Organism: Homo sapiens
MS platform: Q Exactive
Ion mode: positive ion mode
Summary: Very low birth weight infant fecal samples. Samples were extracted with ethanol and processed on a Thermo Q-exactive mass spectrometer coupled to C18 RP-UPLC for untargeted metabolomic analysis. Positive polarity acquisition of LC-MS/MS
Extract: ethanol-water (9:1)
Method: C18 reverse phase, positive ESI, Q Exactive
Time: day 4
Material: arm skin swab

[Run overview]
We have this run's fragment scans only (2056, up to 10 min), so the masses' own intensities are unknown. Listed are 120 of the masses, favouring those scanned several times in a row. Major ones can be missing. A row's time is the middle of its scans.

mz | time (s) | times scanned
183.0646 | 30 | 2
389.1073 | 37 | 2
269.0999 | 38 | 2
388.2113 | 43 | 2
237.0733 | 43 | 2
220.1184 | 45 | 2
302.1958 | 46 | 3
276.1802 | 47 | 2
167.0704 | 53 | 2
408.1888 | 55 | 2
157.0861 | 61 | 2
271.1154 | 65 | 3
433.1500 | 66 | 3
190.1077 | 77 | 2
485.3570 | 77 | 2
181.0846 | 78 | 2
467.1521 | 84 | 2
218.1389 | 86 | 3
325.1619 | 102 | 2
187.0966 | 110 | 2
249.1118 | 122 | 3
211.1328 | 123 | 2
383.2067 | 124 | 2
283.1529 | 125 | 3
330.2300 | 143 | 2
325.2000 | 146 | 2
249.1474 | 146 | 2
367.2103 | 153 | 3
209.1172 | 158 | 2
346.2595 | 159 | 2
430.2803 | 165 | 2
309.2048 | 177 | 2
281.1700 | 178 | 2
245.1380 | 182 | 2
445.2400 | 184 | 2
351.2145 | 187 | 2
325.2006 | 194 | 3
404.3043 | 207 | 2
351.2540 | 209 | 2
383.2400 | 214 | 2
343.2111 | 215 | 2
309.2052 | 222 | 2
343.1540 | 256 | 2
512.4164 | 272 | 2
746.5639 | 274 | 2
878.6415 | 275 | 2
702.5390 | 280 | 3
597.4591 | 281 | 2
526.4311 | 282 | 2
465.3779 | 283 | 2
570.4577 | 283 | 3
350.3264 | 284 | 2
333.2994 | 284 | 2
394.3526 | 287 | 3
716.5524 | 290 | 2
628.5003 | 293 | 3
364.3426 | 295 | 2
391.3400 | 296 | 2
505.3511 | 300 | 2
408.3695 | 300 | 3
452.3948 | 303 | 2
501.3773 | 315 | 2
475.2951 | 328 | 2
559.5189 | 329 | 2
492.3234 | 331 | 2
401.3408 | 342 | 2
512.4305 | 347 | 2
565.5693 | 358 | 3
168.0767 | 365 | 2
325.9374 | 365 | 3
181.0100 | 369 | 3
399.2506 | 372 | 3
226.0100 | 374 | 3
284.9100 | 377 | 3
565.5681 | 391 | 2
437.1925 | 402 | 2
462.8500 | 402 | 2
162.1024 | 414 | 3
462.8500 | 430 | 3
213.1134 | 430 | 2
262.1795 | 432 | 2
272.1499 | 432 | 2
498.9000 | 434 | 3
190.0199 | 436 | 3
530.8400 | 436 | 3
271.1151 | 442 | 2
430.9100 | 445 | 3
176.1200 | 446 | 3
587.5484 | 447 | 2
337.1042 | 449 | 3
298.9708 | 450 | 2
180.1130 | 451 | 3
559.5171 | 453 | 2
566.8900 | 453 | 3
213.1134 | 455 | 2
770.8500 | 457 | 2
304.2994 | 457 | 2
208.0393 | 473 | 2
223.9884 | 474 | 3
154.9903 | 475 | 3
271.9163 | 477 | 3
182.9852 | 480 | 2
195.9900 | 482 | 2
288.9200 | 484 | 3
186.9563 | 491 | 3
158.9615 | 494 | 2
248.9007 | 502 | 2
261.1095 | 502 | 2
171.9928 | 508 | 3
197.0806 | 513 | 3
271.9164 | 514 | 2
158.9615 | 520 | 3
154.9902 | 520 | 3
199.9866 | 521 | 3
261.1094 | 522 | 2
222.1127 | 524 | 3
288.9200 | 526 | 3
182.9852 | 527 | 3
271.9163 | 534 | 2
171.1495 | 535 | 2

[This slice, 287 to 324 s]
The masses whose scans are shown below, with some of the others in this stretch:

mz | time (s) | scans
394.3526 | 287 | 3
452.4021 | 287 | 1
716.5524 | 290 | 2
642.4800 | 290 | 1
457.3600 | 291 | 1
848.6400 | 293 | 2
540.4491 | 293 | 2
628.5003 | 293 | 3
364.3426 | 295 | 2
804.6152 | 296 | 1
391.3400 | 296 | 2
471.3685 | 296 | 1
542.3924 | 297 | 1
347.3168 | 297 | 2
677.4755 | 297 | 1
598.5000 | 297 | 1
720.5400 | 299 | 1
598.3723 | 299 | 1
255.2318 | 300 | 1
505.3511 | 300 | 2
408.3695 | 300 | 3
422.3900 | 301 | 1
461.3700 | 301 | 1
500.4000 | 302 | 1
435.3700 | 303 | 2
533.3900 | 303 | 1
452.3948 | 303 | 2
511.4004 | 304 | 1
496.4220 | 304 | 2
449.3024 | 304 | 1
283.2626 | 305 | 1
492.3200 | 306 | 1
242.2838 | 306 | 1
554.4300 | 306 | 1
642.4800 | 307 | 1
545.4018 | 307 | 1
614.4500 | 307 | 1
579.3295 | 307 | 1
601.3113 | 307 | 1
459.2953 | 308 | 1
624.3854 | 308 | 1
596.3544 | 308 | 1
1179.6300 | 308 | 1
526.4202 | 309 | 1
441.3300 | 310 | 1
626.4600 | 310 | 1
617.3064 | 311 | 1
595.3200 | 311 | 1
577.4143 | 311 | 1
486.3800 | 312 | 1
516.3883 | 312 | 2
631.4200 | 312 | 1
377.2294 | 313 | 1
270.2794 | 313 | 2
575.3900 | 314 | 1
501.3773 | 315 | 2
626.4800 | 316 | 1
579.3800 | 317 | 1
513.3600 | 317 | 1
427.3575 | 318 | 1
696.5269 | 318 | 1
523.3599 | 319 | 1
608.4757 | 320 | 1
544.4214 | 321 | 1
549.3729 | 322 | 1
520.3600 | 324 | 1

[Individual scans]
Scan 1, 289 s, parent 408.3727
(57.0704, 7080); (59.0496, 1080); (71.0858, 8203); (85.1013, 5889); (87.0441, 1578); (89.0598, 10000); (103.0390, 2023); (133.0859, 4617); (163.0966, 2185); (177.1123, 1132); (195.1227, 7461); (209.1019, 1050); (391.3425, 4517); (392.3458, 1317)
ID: By mass alone: 103.0390 C4H7O3+, 89.0598 C4H9O2+, 87.0441 C4H7O2+, 85.1013 C6H13+, 71.0858 C5H11+, 59.0496 C3H7O+, 57.0704 C4H9+. Commonly read as 89.0598 (polyethylene glycol unit), though other structures fit.

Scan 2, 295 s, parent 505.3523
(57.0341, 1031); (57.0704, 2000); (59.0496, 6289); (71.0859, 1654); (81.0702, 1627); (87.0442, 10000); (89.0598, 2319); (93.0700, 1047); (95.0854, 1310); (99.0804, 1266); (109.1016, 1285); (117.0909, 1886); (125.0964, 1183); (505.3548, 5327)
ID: Best ion formula, uncertain: C30H49O6+. A better scan would help confirm this. (p = 0.80).
Assigned peaks:
505.3548: C30H49O6+ (precursor)
117.0909: C6H13O2+
109.1016: C8H13+
99.0804: C6H11O+
95.0854: C7H11+
93.0700: C7H9+
87.0442: C4H7O2+
81.0702: C6H9+
71.0859: C5H11+
59.0496: C3H7O+
57.0704: C4H9+
57.0341: C3H5O+

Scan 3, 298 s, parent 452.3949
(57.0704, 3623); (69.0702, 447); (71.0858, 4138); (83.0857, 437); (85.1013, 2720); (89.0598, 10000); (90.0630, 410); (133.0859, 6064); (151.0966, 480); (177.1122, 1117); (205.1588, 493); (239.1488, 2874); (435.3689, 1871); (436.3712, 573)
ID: Tentatively CCCCCCCCCCCCCCOCCOCCOCCOCCOCCO or a related isomer (C24H50O6, [M+NH4]+). (p = 0.55). Class: Organooxygen compounds.
Assigned peaks:
435.3689: C24H51O6+ loss of NH3
239.1488: C10H23O6+
205.1588: C14H21O+
151.0966: C6H15O4+
85.1013: C6H13+
83.0857: C6H11+
71.0858: C5H11+
69.0702: C5H9+
57.0704: C4H9+

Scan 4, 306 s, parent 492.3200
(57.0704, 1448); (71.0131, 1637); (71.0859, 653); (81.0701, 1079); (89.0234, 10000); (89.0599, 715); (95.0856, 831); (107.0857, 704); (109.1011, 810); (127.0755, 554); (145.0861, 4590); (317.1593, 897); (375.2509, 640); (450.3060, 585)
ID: C24H46NO9+; most likely C24H42O9 as [M+NH4]+. No structure assigned. A better scan would help confirm this. (p = 0.74).
Assigned peaks:
450.3060: C22H44NO8+ loss of C2H2O
375.2509: C23H35O4+
317.1593: C15H25O7+
145.0861: C7H13O3+
127.0755: C7H11O2+
109.1011: C8H13+
107.0857: C8H11+
95.0856: C7H11+
89.0599: C4H9O2+
89.0234: C3H5O3+
81.0701: C6H9+
71.0859: C5H11+
71.0131: C3H3O2+
57.0704: C4H9+

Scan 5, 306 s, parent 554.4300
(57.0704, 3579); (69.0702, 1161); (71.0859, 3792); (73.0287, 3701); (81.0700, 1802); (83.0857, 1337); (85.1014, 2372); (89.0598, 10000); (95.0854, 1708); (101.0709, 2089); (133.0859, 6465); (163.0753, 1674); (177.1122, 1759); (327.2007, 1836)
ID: Best ion formula, uncertain: C28H60NO9+. A better scan would help confirm this. (p = 0.57).
Assigned peaks:
327.2007: C14H31O8+
177.1122: C8H17O4+
163.0753: C10H11O2+
133.0859: C6H13O3+
95.0854: C7H11+
89.0598: C4H9O2+
85.1014: C6H13+
83.0857: C6H11+
81.0700: C6H9+
73.0287: C3H5O2+
71.0859: C5H11+
69.0702: C5H9+
57.0704: C4H9+
Structure candidates for C28H56O9 [M+NH4]+, most likely first:
CCCCCCCCCCCCCC(=O)OCCOCCOCCOCCOCCOCCOCCO, p=0.14
other, p=0.86

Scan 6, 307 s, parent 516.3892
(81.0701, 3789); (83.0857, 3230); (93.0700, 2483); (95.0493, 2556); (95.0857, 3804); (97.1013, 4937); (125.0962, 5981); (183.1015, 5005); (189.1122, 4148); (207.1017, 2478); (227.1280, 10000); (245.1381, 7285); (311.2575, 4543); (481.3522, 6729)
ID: Best ion formula, uncertain: C28H54NO7+.
Assigned peaks:
481.3522: C28H49O6+ loss of H2O + NH3
311.2575: C19H35O3+
245.1381: C12H21O5+
227.1280: C12H19O4+
207.1017: C12H15O3+
189.1122: C9H17O4+
183.1015: C10H15O3+
97.1013: C7H13+
95.0857: C7H11+
95.0493: C6H7O+
93.0700: C7H9+
83.0857: C6H11+
81.0701: C6H9+

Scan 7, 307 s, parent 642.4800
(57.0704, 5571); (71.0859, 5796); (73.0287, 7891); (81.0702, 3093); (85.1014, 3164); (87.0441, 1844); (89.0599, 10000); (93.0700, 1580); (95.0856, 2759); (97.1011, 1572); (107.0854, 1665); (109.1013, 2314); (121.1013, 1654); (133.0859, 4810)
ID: C32H68NO11+; most likely C32H64O11 as [M+NH4]+. No structure assigned. A better scan would help confirm this. (p = 0.92).
Assigned peaks:
133.0859: C6H13O3+
109.1013: C8H13+
107.0854: C8H11+
97.1011: C7H13+
95.0856: C7H11+
93.0700: C7H9+
89.0599: C4H9O2+
87.0441: C4H7O2+
85.1014: C6H13+
81.0702: C6H9+
73.0287: C3H5O2+
71.0859: C5H11+
57.0704: C4H9+
Structure candidates for C32H64O11 [M+NH4]+, most likely first:
CCCCCCCCCCCCCOCCOCCOCCOCCOCCOCCOCCOCCOCCOC=O (in silico), p=0.13
CCCCCCCCCCCCCOCCOCCOCCOCCOCCOCCOCCOCCOCCC(=O)O, p=0.05
other, p=0.82

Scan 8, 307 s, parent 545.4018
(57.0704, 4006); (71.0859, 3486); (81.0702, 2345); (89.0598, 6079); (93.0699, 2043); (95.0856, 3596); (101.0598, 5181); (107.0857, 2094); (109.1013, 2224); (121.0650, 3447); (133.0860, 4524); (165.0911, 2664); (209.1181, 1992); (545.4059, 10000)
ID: C28H58NaO8+; most likely C28H58O8 as [M+Na]+. No structure assigned. This ion alone may not settle the call. (p = 0.80).
Assigned peaks:
545.4059: C28H58NaO8+ (precursor)
209.1181: C12H17O3+
165.0911: C10H13O2+
121.0650: C8H9O+
109.1013: C8H13+
107.0857: C8H11+
101.0598: C5H9O2+
95.0856: C7H11+
93.0699: C7H9+
81.0702: C6H9+
71.0859: C5H11+
57.0704: C4H9+

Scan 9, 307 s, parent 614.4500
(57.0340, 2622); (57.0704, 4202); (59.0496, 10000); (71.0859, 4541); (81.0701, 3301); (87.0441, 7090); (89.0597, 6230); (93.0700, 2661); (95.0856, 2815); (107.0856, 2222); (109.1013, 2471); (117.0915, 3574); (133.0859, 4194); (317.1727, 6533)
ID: Best ion formula, uncertain: C30H64NO11+. This spectrum alone may not be enough to confirm it. (p = 0.58).
Assigned peaks:
317.1727: C19H25O4+
133.0859: C6H13O3+
117.0915: C6H13O2+
109.1013: C8H13+
107.0856: C8H11+
95.0856: C7H11+
93.0700: C7H9+
89.0597: C4H9O2+
87.0441: C4H7O2+
81.0701: C6H9+
71.0859: C5H11+
59.0496: C3H7O+
57.0704: C4H9+
57.0340: C3H5O+

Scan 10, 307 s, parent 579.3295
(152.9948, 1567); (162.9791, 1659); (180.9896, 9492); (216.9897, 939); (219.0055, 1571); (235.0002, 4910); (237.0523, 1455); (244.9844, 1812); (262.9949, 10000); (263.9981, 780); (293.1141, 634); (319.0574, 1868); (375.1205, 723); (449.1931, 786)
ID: Best ion formula, uncertain: C28H52O10P+. (p = 0.67).
Assigned peaks:
449.1931: C20H34O9P+
293.1141: C12H22O6P+
262.9949: C8H8O8P+
244.9844: C8H6O7P+
237.0523: C8H14O6P+
235.0002: C7H8O7P+
219.0055: C7H8O6P+
216.9897: C7H6O6P+
180.9896: C4H6O6P+
162.9791: C4H4O5P+
152.9948: C3H6O5P+

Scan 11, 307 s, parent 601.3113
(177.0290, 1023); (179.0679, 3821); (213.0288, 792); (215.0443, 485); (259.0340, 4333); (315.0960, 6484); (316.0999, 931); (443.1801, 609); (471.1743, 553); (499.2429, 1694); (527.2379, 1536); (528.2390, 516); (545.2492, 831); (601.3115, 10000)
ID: C28H51NaO10P+; most likely C28H51O10P as [M+Na]+. No structure assigned. (p = 0.84).
Assigned peaks:
601.3115: C28H51NaO10P+ (precursor)
545.2492: C24H43NaO10P+ loss of C4H8
527.2379: C24H41NaO9P+ loss of C4H10O
471.1743: C20H33NaO9P+
443.1801: C19H33NaO8P+
315.0960: C12H21NaO6P+
259.0340: C8H13NaO6P+
215.0443: C7H13NaO4P+
213.0288: C7H11NaO4P+
179.0679: C8H12NaO3+
177.0290: C4H11NaO4P+

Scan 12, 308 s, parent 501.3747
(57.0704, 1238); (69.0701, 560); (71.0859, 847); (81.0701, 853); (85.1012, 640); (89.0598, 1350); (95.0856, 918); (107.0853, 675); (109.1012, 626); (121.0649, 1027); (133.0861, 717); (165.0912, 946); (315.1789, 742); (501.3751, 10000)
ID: Best ion formula, uncertain: C28H53O7+. A better scan would help confirm this. (p = 0.56).
Assigned peaks:
501.3751: C28H53O7+ (precursor)
315.1789: C16H27O6+
165.0912: C10H13O2+
121.0649: C8H9O+
109.1012: C8H13+
107.0853: C8H11+
95.0856: C7H11+
85.1012: C6H13+
81.0701: C6H9+
71.0859: C5H11+
69.0701: C5H9+
57.0704: C4H9+

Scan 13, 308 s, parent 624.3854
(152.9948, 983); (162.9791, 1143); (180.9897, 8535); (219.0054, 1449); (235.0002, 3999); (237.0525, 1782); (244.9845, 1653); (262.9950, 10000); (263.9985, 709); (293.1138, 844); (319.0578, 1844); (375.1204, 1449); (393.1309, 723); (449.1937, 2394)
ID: Best ion formula, uncertain: C30H59NO10P+. (p = 0.67).
Assigned peaks:
319.0578: C12H16O8P+
293.1138: C12H22O6P+
262.9950: C8H8O8P+
244.9845: C8H6O7P+
237.0525: C8H14O6P+
235.0002: C7H8O7P+
219.0054: C7H8O6P+
180.9897: C4H6O6P+
162.9791: C4H4O5P+
152.9948: C3H6O5P+

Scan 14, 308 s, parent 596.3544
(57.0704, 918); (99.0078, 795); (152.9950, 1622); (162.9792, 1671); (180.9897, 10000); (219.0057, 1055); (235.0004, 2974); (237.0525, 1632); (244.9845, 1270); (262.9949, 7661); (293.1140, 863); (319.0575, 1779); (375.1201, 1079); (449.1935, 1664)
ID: Elutes with scan 11, and the two masses fit one molecule, C28H51O10P, as [M+Na]+ there and [M+NH4]+ here. So this ion is probably C28H55NO10P+.
Assigned peaks:
319.0575: C12H16O8P+
293.1140: C12H22O6P+
262.9949: C8H8O8P+
244.9845: C8H6O7P+
237.0525: C8H14O6P+
235.0004: C7H8O7P+
219.0057: C7H8O6P+
180.9897: C4H6O6P+
162.9792: C4H4O5P+
152.9950: C3H6O5P+
99.0078: C4H3O3+
57.0704: C4H9+
Structure candidates for C28H51O10P [M+NH4]+, most likely first:
CCCCOC(=O)CC(C(=O)OCCCC)P(=O)(OCCCC)C(CC(=O)OCCCC)C(=O)OCCCC (in silico), p=0.16
other, p=0.84

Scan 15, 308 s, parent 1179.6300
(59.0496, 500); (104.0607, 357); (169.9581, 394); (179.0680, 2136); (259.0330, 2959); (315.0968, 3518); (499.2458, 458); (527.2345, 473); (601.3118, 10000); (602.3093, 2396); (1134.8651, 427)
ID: Comes out with scan 11, and together they fit one molecule, C28H51O10P, as [M+Na]+ there and [2M+Na]+ here. That would make the ion C56H102NaO20P2+.

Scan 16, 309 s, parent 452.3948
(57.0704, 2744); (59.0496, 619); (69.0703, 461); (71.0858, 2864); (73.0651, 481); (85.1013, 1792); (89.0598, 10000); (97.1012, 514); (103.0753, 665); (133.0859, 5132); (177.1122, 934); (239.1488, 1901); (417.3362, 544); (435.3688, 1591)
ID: Tentatively CCCCCCCCCCCCCCOCCOCCOCCOCCOCCO or a related isomer (C24H50O6, [M+NH4]+). (p = 0.55).
Assigned peaks:
435.3688: C24H51O6+ loss of NH3
239.1488: C10H23O6+
103.0753: C5H11O2+
97.1012: C7H13+
85.1013: C6H13+
73.0651: C4H9O+
71.0858: C5H11+
69.0703: C5H9+
59.0496: C3H7O+
57.0704: C4H9+

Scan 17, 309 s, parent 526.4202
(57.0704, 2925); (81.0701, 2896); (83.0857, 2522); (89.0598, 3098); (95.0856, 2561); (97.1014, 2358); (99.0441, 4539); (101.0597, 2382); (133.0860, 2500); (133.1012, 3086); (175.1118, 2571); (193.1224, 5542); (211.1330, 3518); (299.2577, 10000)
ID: By mass alone: 133.1012 C10H13+, 97.1014 C7H13+, 95.0856 C7H11+, 89.0598 C4H9O2+, 83.0857 C6H11+, 81.0701 C6H9+, 57.0704 C4H9+. Commonly read as 89.0598 (polyethylene glycol unit), though other structures fit.

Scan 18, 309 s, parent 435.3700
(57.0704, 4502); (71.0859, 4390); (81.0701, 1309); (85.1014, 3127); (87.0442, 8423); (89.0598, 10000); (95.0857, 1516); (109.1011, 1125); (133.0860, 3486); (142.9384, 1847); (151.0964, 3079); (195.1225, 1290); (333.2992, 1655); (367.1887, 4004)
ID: Elutes with scan 3, and the two masses fit one molecule, C24H50O6, as [M+NH4]+ there and [M+H]+ here. The ion is then C24H51O6+.
Assigned peaks:
333.2992: C19H41O4+
195.1225: C8H19O5+
151.0964: C6H15O4+
109.1011: C8H13+
95.0857: C7H11+
87.0442: C4H7O2+
85.1014: C6H13+
81.0701: C6H9+
71.0859: C5H11+
57.0704: C4H9+
Structure candidates for C24H50O6 [M+H]+, most likely first:
CCCCCCCCCCCCCCOCCOCCOCCOCCOCCO, p=0.43
other, p=0.57

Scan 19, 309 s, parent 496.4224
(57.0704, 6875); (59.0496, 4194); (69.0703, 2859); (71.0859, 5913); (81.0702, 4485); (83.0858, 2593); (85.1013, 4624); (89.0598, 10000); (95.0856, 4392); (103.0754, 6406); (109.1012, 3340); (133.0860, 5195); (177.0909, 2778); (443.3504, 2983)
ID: Best ion formula, uncertain: C26H58NO7+. (p = 0.52).
Assigned peaks:
177.0909: C11H13O2+
109.1012: C8H13+
103.0754: C5H11O2+
95.0856: C7H11+
85.1013: C6H13+
83.0858: C6H11+
81.0702: C6H9+
71.0859: C5H11+
69.0703: C5H9+
59.0496: C3H7O+
57.0704: C4H9+
Structure candidates for C26H54O7 [M+NH4]+, most likely first:
CCCCCCCCCCCCCOCCOCCOCCOCCOCCOCCOC, p=0.22
3,6,9,12,15,18-Hexaoxadotriacontan-1-ol, CCCCCCCCCCCCCCOCCOCCOCCOCCOCCOCCO, p=0.04
other, p=0.74

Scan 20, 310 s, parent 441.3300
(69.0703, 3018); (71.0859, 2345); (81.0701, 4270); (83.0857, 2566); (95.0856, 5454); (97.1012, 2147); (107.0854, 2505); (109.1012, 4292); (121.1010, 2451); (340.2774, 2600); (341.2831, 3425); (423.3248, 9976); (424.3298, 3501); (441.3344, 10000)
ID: By mass alone: 109.1012 C8H13+, 107.0854 C8H11+, 97.1012 C7H13+, 95.0856 C7H11+, 83.0857 C6H11+, 81.0701 C6H9+, 71.0859 C5H11+, 69.0703 C5H9+. Formula candidates: C24H45N2O5+ 0.15.

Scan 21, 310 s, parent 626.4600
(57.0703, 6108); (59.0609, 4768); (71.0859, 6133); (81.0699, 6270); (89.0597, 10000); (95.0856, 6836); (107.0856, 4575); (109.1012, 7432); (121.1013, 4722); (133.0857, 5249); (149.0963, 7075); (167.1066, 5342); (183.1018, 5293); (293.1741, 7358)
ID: Best ion formula, uncertain: C35H64NO8+. (p = 0.67).
Assigned peaks:
293.1741: C17H25O4+
183.1018: C10H15O3+
167.1066: C10H15O2+
149.0963: C10H13O+
109.1012: C8H13+
107.0856: C8H11+
95.0856: C7H11+
81.0699: C6H9+
71.0859: C5H11+
57.0703: C4H9+

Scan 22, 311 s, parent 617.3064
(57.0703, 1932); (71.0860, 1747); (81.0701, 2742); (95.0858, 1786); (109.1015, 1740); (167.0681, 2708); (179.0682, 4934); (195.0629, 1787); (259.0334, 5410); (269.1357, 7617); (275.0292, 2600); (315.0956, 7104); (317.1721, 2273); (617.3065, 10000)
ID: By mass alone: 109.1015 C8H13+, 95.0858 C7H11+, 81.0701 C6H9+, 71.0860 C5H11+, 57.0703 C4H9+.

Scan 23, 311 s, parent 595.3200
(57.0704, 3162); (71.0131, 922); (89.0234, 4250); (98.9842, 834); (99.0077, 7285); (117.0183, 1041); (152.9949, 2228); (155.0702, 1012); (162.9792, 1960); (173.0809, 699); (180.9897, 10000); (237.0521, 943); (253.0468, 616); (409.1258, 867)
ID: Best ion formula, uncertain: C28H52O11P+. (p = 0.65).
Assigned peaks:
409.1258: C16H26O10P+
253.0468: C8H14O7P+
237.0521: C8H14O6P+
180.9897: C4H6O6P+
173.0809: C8H13O4+
162.9792: C4H4O5P+
155.0702: C8H11O3+
152.9949: C3H6O5P+
117.0183: C4H5O4+
99.0077: C4H3O3+
98.9842: H4O4P+
89.0234: C3H5O3+
71.0131: C3H3O2+
57.0704: C4H9+

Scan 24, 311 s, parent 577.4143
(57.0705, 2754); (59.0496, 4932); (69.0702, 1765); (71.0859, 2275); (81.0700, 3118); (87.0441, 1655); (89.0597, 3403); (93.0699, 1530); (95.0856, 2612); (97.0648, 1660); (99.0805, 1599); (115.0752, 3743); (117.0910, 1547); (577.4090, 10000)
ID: By mass alone: 95.0856 C7H11+, 93.0699 C7H9+, 89.0597 C4H9O2+, 87.0441 C4H7O2+, 81.0700 C6H9+, 71.0859 C5H11+, 69.0702 C5H9+, 59.0496 C3H7O+, 57.0705 C4H9+. Commonly read as 89.0597 (polyethylene glycol unit), though other structures fit.

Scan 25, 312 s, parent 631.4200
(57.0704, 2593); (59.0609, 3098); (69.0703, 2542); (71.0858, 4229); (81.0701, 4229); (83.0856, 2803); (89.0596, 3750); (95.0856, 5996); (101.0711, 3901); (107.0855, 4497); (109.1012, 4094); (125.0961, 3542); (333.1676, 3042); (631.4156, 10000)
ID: Best ion formula, uncertain: C37H59O8+. (p = 0.58).
Assigned peaks:
631.4156: C37H59O8+ (precursor)
333.1676: C19H25O5+
109.1012: C8H13+
107.0855: C8H11+
95.0856: C7H11+
83.0856: C6H11+
81.0701: C6H9+
71.0858: C5H11+
69.0703: C5H9+
57.0704: C4H9+

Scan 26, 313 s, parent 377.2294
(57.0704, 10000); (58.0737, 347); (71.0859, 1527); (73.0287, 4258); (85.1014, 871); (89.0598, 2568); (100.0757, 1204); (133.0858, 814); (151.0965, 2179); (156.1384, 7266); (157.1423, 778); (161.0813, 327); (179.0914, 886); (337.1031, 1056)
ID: Best ion formula, uncertain: C22H33O5+. May be an in-source fragment. (p = 0.75).
Assigned peaks:
179.0914: C7H15O5+
151.0965: C6H15O4+
85.1014: C6H13+
73.0287: C3H5O2+
71.0859: C5H11+
57.0704: C4H9+

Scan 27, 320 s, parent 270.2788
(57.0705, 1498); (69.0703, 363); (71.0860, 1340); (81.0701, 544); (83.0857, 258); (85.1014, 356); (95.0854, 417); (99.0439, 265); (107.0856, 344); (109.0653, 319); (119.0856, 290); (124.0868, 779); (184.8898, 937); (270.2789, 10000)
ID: Best ion formula, uncertain: C17H36NO+. (p = 0.88).
Assigned peaks:
270.2789: C17H36NO+ (precursor)
107.0856: C8H11+
95.0854: C7H11+
85.1014: C6H13+
83.0857: C6H11+
81.0701: C6H9+
71.0860: C5H11+
69.0703: C5H9+
57.0705: C4H9+

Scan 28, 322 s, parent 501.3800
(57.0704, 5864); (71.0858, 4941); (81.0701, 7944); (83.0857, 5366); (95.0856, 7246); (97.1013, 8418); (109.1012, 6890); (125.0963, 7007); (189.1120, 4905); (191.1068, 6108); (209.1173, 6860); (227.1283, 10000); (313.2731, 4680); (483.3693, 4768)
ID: Best ion formula, uncertain: C28H53O7+.
Assigned peaks:
483.3693: C28H51O6+ loss of H2O
313.2731: C19H37O3+
227.1283: C12H19O4+
209.1173: C12H17O3+
191.1068: C12H15O2+
189.1120: C9H17O4+
109.1012: C8H13+
97.1013: C7H13+
95.0856: C7H11+
83.0857: C6H11+
81.0701: C6H9+
71.0858: C5H11+
57.0704: C4H9+

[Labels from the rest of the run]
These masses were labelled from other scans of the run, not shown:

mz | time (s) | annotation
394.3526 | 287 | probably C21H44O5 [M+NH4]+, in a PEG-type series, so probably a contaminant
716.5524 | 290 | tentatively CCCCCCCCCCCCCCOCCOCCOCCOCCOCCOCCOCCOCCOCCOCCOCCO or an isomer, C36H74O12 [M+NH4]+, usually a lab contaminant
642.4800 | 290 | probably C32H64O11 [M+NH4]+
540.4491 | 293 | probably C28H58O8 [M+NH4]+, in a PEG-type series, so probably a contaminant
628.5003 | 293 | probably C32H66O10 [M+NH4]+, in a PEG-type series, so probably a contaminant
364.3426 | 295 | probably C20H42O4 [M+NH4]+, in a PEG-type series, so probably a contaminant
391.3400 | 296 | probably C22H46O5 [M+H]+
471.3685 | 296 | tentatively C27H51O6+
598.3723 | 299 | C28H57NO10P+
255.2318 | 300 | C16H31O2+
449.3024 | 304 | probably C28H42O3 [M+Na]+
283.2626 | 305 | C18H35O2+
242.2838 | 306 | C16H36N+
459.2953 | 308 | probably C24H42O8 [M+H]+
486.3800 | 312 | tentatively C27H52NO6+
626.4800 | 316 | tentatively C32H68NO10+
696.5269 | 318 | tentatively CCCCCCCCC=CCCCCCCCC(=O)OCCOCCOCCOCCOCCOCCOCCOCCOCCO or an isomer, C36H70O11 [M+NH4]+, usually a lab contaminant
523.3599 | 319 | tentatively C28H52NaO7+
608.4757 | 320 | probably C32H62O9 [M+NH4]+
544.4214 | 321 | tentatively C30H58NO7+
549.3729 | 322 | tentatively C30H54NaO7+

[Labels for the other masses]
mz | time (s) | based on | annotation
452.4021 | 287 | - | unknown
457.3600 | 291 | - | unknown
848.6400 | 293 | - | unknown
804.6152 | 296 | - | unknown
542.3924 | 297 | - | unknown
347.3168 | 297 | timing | probably [M+H]+ of the molecule that gives 364.3426 (C20H42O4), in a PEG-type series, so probably a contaminant
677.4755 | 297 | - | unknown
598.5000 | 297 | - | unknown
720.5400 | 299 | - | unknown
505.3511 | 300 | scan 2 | tentatively C30H49O6+
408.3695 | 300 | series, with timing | probably [M+NH4]+ of the molecule that gives 391.3400 (C22H46O5)
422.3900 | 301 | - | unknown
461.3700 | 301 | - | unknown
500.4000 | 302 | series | probably an ethoxylated polymer, in a series 44.026 Da apart in neutral mass
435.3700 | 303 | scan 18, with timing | probably [M+H]+ of the molecule that gives 452.3948 (tentatively CCCCCCCCCCCCCCOCCOCCOCCOCCOCCO or an isomer), usually a lab contaminant
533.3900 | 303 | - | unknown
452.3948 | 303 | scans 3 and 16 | tentatively CCCCCCCCCCCCCCOCCOCCOCCOCCOCCO or an isomer, C24H50O6 [M+NH4]+, usually a lab contaminant
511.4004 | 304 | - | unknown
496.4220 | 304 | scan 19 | tentatively C26H58NO7+, in a PEG-type series, so probably a contaminant
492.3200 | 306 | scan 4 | probably C24H42O9 [M+NH4]+
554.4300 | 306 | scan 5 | tentatively C28H60NO9+
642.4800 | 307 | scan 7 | probably C32H64O11 [M+NH4]+
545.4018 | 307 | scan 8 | probably C28H58O8 [M+Na]+
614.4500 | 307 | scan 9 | tentatively C30H64NO11+
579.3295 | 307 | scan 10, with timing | probably [M+H]+ of the molecule that gives 596.3544 (C28H51O10P)
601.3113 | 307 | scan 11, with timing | probably [M+Na]+ of the molecule that gives 596.3544 (C28H51O10P)
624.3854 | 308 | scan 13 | tentatively C30H59NO10P+
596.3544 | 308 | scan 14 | probably C28H51O10P [M+NH4]+
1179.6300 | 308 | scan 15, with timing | probably [2M+Na]+ of the molecule that gives 596.3544 (C28H51O10P)
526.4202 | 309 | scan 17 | unknown
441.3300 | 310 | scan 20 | unknown
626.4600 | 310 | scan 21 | tentatively C35H64NO8+
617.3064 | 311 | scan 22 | unknown
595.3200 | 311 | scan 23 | tentatively C28H52O11P+
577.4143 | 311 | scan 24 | unknown
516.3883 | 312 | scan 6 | tentatively C28H54NO7+
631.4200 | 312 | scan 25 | tentatively C37H59O8+
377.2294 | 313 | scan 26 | tentatively C22H33O5+
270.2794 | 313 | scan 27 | tentatively C17H36NO+
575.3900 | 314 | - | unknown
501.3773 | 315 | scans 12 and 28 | tentatively C28H53O7+
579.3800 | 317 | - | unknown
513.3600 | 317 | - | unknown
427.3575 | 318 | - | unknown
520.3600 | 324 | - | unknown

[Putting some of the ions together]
- At 295 s, 2 masses probably come from one molecule, C20H42O4, in a PEG-type series, so probably a contaminant: 364.3426 [M+NH4]+ and 347.3168 [M+H]+.
- At 296 s, 2 masses probably come from one molecule, C22H46O5: 391.3400 [M+H]+ and 408.3695 [M+NH4]+.
- At 303 s, 2 masses probably come from one molecule, tentatively CCCCCCCCCCCCCCOCCOCCOCCOCCOCCO or an isomer (C24H50O6), usually a lab contaminant: 452.3948 [M+NH4]+ and 435.3700 [M+H]+.
- At 308 s, 4 masses probably come from one molecule, C28H51O10P: 596.3544 [M+NH4]+, 579.3295 [M+H]+, 601.3113 [M+Na]+ and 1179.6300 [2M+Na]+.